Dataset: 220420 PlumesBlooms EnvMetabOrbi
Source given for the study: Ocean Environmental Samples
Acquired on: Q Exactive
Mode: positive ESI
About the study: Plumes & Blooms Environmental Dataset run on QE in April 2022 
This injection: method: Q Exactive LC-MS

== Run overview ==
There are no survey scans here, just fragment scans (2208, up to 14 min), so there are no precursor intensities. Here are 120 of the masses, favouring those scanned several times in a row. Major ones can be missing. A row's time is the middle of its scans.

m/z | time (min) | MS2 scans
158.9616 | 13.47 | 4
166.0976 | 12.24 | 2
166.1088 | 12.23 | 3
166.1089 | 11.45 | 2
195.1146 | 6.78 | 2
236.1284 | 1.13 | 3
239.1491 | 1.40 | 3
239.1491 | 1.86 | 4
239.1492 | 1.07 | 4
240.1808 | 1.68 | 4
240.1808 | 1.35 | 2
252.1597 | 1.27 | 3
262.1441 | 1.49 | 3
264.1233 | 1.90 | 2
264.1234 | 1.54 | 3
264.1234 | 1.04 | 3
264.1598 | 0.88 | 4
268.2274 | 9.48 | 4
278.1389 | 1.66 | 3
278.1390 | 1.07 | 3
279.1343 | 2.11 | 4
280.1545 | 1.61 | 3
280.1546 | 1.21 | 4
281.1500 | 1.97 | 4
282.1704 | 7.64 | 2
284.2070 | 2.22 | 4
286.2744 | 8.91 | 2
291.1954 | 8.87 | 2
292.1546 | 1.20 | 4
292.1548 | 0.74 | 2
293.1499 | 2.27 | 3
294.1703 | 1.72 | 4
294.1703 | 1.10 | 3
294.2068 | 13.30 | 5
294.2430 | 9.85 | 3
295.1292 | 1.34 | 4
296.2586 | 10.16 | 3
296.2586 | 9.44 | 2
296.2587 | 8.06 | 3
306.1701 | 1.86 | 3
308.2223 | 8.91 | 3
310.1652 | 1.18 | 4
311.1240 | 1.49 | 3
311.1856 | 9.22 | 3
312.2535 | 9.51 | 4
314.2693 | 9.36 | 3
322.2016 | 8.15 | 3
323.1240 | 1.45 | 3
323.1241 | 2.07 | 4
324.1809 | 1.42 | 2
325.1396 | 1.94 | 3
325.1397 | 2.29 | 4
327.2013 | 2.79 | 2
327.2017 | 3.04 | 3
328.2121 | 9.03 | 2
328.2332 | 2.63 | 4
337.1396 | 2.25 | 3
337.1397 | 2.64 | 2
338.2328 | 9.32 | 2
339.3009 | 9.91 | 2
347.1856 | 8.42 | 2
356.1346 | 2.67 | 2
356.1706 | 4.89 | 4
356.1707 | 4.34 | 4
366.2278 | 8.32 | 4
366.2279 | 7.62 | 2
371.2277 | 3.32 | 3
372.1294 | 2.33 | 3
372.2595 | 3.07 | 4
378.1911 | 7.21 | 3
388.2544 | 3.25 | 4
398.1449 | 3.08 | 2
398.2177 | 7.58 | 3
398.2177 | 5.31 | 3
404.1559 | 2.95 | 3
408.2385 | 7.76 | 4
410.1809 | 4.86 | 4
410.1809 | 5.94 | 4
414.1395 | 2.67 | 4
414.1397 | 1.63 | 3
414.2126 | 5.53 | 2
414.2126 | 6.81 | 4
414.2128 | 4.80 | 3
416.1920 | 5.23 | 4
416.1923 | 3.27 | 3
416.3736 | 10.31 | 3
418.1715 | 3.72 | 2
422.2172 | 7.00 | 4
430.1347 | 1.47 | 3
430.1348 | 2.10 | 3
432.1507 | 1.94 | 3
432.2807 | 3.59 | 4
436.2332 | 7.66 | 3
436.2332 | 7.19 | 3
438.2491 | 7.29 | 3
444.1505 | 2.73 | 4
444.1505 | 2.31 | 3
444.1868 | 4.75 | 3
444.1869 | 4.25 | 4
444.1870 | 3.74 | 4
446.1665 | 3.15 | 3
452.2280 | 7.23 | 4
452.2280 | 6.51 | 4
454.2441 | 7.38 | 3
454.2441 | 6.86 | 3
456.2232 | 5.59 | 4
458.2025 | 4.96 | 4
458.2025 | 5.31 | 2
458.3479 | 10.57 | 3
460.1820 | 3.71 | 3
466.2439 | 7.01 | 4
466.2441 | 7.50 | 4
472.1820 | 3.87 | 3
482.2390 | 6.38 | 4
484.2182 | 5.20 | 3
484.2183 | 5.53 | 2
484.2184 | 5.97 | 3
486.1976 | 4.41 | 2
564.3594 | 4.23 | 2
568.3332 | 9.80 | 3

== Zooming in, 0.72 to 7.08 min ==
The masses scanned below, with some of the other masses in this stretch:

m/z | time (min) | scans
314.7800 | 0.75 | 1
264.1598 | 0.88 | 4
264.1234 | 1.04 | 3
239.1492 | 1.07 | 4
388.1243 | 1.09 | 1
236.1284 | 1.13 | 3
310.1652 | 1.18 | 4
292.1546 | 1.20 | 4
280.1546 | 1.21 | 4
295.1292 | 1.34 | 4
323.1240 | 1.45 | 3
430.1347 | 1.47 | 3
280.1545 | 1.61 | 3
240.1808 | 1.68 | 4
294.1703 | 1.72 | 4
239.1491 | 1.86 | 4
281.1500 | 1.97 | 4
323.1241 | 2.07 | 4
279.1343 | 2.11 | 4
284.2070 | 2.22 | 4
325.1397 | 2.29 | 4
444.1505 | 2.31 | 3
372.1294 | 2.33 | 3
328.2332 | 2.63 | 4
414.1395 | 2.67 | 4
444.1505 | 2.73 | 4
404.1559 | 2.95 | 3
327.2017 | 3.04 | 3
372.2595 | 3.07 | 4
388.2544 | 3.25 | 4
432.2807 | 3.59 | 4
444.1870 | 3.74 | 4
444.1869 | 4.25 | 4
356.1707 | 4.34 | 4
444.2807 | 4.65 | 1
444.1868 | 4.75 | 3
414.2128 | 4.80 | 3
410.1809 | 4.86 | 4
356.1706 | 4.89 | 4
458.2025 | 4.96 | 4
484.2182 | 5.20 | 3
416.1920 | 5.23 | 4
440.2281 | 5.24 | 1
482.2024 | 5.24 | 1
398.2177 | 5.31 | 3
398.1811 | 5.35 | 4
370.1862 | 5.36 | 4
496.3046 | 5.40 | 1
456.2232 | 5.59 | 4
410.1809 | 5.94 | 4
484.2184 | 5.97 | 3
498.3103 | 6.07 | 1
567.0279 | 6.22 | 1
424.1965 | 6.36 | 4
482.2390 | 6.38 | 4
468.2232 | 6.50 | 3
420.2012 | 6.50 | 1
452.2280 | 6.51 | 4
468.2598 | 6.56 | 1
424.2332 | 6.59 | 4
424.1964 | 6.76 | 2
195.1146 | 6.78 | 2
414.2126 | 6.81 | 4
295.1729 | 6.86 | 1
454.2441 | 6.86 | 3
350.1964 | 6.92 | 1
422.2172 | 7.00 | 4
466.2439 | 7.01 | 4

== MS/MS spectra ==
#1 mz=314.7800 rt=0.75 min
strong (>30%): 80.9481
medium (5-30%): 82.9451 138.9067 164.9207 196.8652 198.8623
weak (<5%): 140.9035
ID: Likely inorganic or metal-containing ion. Confidence 0.80.

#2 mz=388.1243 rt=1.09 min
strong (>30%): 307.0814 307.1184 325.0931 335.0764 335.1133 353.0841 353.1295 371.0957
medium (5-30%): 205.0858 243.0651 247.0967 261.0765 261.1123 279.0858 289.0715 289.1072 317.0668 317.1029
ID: Fragments: 335.0764 C16H15O8+, 325.0931 C15H17O8+, 307.0814 C15H15O7+, 279.0858 C14H15O6+. C16H22NO10+; most likely C16H18O10 as [M+NH4]+. No structure assigned. Confidence 0.92.

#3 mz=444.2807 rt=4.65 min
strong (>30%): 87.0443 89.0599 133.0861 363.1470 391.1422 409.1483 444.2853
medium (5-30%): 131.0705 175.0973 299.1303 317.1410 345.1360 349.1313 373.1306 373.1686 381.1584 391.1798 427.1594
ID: C19H42NO10+; most likely C19H38O10 as [M+NH4]+. No structure assigned.

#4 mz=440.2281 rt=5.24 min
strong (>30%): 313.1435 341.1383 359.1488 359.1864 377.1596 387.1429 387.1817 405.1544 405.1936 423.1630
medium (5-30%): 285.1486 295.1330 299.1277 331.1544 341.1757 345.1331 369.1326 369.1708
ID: Assigned product ions: 387.1817 C22H27O6+, 377.1596 C20H25O7+, 359.1488 C20H23O6+. C22H34NO8+; most likely C22H30O8 as [M+NH4]+. No structure assigned. Confidence 0.92.

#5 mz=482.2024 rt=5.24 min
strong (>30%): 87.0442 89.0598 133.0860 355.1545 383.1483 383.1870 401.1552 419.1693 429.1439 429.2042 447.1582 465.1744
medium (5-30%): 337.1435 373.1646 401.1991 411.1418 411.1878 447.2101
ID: C23H32NO10+; most likely C23H28O10 as [M+NH4]+. No structure assigned. This scan alone may not settle the call. Confidence 0.87.

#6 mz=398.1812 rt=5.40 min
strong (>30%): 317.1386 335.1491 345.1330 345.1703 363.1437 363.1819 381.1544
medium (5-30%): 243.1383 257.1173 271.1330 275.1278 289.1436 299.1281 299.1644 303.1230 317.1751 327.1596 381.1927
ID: C19H28NO8+; most likely C19H24O8 as [M+NH4]+. No structure assigned. Confidence 0.98.

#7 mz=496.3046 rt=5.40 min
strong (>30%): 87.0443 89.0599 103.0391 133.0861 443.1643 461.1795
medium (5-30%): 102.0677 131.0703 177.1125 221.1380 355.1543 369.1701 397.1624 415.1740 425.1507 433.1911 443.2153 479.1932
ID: By mass alone: 133.0861 C6H13O3+, 131.0703 C6H11O3+, 103.0391 C4H7O3+, 89.0599 C4H9O2+, 87.0443 C4H7O2+. Possible markers: 133.0861 (polyethylene glycol unit), 89.0599 (polyethylene glycol unit). Formula candidates: C23H47NO8P+ 0.12.

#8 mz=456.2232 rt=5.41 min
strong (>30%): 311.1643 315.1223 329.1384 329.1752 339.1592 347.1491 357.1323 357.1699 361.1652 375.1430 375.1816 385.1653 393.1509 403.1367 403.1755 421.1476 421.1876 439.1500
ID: Assigned ions: 421.1876 C22H29O8+, 403.1755 C22H27O7+, 357.1699 C21H25O5+. C22H34NO9+; most likely C22H30O9 as [M+NH4]+. No structure assigned. Confidence 0.93.

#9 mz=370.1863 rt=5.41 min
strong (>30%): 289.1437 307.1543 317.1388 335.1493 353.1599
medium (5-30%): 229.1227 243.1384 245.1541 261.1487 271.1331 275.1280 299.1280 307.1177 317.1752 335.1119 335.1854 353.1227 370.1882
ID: C18H28NO7+; most likely C18H24O7 as [M+NH4]+. No structure assigned. Confidence 0.99.

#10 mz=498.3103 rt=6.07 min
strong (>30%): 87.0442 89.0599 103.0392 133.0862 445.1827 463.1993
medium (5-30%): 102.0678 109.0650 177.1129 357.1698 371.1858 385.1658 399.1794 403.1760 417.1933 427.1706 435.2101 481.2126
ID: By mass alone: 133.0862 C6H13O3+, 109.0650 C7H9O+, 103.0392 C4H7O3+, 89.0599 C4H9O2+, 87.0442 C4H7O2+. Possible markers: 133.0862 (polyethylene glycol unit), 89.0599 (polyethylene glycol unit).

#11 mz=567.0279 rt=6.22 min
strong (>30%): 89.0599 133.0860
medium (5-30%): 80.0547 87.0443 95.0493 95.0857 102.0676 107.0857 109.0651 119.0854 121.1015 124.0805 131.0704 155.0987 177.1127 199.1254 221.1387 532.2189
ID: By mass alone: 133.0860 C6H13O3+, 109.0651 C7H9O+, 95.0493 C6H7O+, 89.0599 C4H9O2+, 87.0443 C4H7O2+. Possible markers: 133.0860 (polyethylene glycol unit), 89.0599 (polyethylene glycol unit). Formula candidates: C17H22NaO16P2+ 0.11.

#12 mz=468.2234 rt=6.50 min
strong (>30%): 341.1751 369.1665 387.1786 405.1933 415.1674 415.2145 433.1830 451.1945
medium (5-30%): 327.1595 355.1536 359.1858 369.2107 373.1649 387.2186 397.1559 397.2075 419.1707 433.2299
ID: C23H34NO9+; most likely C23H30O9 as [M+NH4]+. No structure assigned. This scan alone may not settle the call. Confidence 0.90.

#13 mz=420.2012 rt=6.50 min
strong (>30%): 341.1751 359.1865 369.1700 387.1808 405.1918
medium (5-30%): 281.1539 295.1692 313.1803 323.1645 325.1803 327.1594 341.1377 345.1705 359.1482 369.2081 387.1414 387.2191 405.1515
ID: Likely metal adduct ion. Confidence 0.58.

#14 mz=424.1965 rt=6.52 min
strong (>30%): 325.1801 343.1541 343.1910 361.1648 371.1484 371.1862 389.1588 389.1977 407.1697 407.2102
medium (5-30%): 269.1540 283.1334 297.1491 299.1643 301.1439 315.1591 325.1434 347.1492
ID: Mass differences fit NH3 to 407.1697, H2O + NH3 to 389.1588. C21H30NO8+; most likely C21H26O8 as [M+NH4]+. No structure assigned. Confidence 0.93.

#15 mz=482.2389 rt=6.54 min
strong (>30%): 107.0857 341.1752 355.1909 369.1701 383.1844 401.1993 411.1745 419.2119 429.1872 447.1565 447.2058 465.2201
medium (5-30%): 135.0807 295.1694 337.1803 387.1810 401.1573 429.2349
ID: C24H36NO9+; most likely C24H32O9 as [M+NH4]+. No structure assigned.

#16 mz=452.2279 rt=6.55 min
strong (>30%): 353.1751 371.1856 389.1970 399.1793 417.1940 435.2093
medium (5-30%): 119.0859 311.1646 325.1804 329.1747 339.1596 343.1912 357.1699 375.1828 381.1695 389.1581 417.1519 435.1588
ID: C23H34NO8+; most likely C23H30O8 as [M+NH4]+. No structure assigned. Confidence 0.97.

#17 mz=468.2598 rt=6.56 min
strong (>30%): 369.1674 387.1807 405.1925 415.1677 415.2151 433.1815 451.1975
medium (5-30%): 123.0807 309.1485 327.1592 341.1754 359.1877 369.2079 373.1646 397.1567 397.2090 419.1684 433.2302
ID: Ion formula C24H38NO8+; adduct and structure open.

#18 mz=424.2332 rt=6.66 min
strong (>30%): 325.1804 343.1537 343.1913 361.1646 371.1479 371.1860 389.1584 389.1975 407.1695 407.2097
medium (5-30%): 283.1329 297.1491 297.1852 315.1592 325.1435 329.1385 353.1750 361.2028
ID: Mass differences fit H2O + NH3 to 389.1975. Fragments: 389.1975 C22H29O6+, 371.1860 C22H27O5+, 361.1646 C20H25O6+. C22H34NO7+; most likely C22H30O7 as [M+NH4]+. No structure assigned. Confidence 0.89.

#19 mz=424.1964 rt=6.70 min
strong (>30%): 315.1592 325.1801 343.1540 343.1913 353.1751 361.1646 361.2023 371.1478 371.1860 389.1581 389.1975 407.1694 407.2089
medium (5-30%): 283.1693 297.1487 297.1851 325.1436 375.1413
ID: Mass differences fit NH3 to 407.1694. C21H30NO8+; most likely C21H26O8 as [M+NH4]+. No structure assigned. Confidence 0.92.

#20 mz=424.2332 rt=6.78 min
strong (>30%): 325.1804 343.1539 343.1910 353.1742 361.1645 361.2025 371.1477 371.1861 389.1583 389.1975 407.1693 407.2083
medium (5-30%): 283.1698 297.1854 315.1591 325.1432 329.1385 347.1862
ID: Mass differences fit H2O + NH3 to 389.1975. C22H34NO7+; most likely C22H30O7 as [M+NH4]+. No structure assigned. Confidence 0.89.

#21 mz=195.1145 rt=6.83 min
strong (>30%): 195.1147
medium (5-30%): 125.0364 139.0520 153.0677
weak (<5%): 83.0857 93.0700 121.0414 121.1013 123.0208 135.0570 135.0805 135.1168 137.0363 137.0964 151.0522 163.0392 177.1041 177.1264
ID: Mass differences fit H2O to 177.1041, C3H6 to 153.0677, C4H8 to 139.0520. [M+H]+ of C8H19O3P; a weak lead is Octylphosphonic acid, CCCCCCCCP(=O)(O)O or something close to it. Confidence 0.63. Class: Organic phosphonic acids and derivatives.
Possible structures for C8H19O3P [M+H]+ (probability):
0.43 Octylphosphonic acid, CCCCCCCCP(=O)(O)O
0.57 something else

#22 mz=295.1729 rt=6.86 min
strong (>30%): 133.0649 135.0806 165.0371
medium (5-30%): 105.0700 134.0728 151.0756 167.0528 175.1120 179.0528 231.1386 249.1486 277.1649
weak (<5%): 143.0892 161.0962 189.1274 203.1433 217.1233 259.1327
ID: Fragment formulas: 165.0371 C9H9OS+, 135.0806 C9H11O+, 133.0649 C9H9O+. Tentative composition C17H27O2S+. Confidence 0.79.

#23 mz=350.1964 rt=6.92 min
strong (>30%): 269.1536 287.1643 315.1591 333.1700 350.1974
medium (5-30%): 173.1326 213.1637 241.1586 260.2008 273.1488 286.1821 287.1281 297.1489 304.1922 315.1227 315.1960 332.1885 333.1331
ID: Ion formula C19H28NO5+; adduct and structure open. Confidence 1.00.

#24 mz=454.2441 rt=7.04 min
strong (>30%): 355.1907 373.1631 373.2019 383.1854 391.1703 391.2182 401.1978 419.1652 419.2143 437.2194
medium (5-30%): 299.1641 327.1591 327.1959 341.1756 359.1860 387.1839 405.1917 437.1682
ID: C23H36NO8+; most likely C23H32O8 as [M+NH4]+. No structure assigned. Confidence 0.95.

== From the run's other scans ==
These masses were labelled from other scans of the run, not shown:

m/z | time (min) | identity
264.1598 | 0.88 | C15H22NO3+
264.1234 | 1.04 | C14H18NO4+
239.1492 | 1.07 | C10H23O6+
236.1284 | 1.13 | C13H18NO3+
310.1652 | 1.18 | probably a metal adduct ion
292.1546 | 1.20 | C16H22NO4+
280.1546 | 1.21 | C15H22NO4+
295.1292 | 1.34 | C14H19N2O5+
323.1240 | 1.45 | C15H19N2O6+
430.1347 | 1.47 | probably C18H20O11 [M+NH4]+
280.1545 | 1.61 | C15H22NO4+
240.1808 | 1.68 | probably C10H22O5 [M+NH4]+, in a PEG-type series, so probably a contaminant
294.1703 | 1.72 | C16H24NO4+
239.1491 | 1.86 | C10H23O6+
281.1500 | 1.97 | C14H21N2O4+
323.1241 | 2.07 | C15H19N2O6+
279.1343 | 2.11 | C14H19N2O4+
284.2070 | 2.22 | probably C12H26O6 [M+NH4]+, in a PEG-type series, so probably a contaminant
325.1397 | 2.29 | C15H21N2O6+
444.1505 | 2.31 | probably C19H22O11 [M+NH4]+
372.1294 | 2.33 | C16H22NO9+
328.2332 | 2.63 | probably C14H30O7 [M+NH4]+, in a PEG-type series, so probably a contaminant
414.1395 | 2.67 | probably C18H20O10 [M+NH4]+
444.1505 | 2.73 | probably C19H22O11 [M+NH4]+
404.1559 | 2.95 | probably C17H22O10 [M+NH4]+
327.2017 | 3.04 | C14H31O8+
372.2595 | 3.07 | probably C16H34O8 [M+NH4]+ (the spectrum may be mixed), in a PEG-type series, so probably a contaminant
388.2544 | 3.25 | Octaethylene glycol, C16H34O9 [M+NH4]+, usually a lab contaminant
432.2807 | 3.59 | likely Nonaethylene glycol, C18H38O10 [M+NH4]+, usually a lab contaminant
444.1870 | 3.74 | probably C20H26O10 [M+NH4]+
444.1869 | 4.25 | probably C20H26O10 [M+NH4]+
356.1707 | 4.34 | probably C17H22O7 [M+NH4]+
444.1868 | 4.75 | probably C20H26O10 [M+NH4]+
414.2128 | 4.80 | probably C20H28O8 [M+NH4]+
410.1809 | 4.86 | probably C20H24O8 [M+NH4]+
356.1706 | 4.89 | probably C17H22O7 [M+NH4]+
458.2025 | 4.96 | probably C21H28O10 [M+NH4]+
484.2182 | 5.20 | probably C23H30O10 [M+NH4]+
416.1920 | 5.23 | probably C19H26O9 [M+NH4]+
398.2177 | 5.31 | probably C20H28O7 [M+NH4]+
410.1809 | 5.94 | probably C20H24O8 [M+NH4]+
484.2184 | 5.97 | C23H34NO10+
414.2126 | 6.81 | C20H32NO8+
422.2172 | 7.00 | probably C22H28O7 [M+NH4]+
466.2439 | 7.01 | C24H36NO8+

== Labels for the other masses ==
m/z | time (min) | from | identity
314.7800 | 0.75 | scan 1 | probably an inorganic or metal-containing ion
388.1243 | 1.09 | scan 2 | probably C16H18O10 [M+NH4]+
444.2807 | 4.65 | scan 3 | probably C19H38O10 [M+NH4]+
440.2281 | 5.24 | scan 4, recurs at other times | probably C22H30O8 [M+NH4]+ (perhaps background, or a peak's tail)
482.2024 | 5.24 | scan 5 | probably C23H28O10 [M+NH4]+
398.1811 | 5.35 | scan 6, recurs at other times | probably C19H24O8 [M+NH4]+ (perhaps background, or a peak's tail)
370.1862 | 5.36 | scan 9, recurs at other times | probably C18H24O7 [M+NH4]+ (perhaps background, or a peak's tail)
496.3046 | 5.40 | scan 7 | no label
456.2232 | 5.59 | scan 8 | probably C22H30O9 [M+NH4]+
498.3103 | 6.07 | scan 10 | no label
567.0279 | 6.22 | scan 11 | no label
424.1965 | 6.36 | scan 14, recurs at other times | probably C21H26O8 [M+NH4]+ (perhaps background, or a peak's tail)
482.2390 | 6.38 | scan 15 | probably C24H32O9 [M+NH4]+
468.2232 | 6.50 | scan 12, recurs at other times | probably C23H30O9 [M+NH4]+ (perhaps background, or a peak's tail)
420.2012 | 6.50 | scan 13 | probably a metal adduct ion
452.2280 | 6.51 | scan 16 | probably C23H30O8 [M+NH4]+
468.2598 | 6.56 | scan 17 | probably C24H38NO8+
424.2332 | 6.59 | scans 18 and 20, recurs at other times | probably C22H30O7 [M+NH4]+ (perhaps background, or a peak's tail)
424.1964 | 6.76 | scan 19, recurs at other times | probably C21H26O8 [M+NH4]+ (perhaps background, or a peak's tail)
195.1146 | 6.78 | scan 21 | tentatively Octylphosphonic acid or an isomer, C8H19O3P [M+H]+, usually a lab contaminant
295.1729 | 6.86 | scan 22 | tentatively C17H27O2S+
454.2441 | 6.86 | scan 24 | probably C23H32O8 [M+NH4]+
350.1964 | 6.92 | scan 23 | C19H28NO5+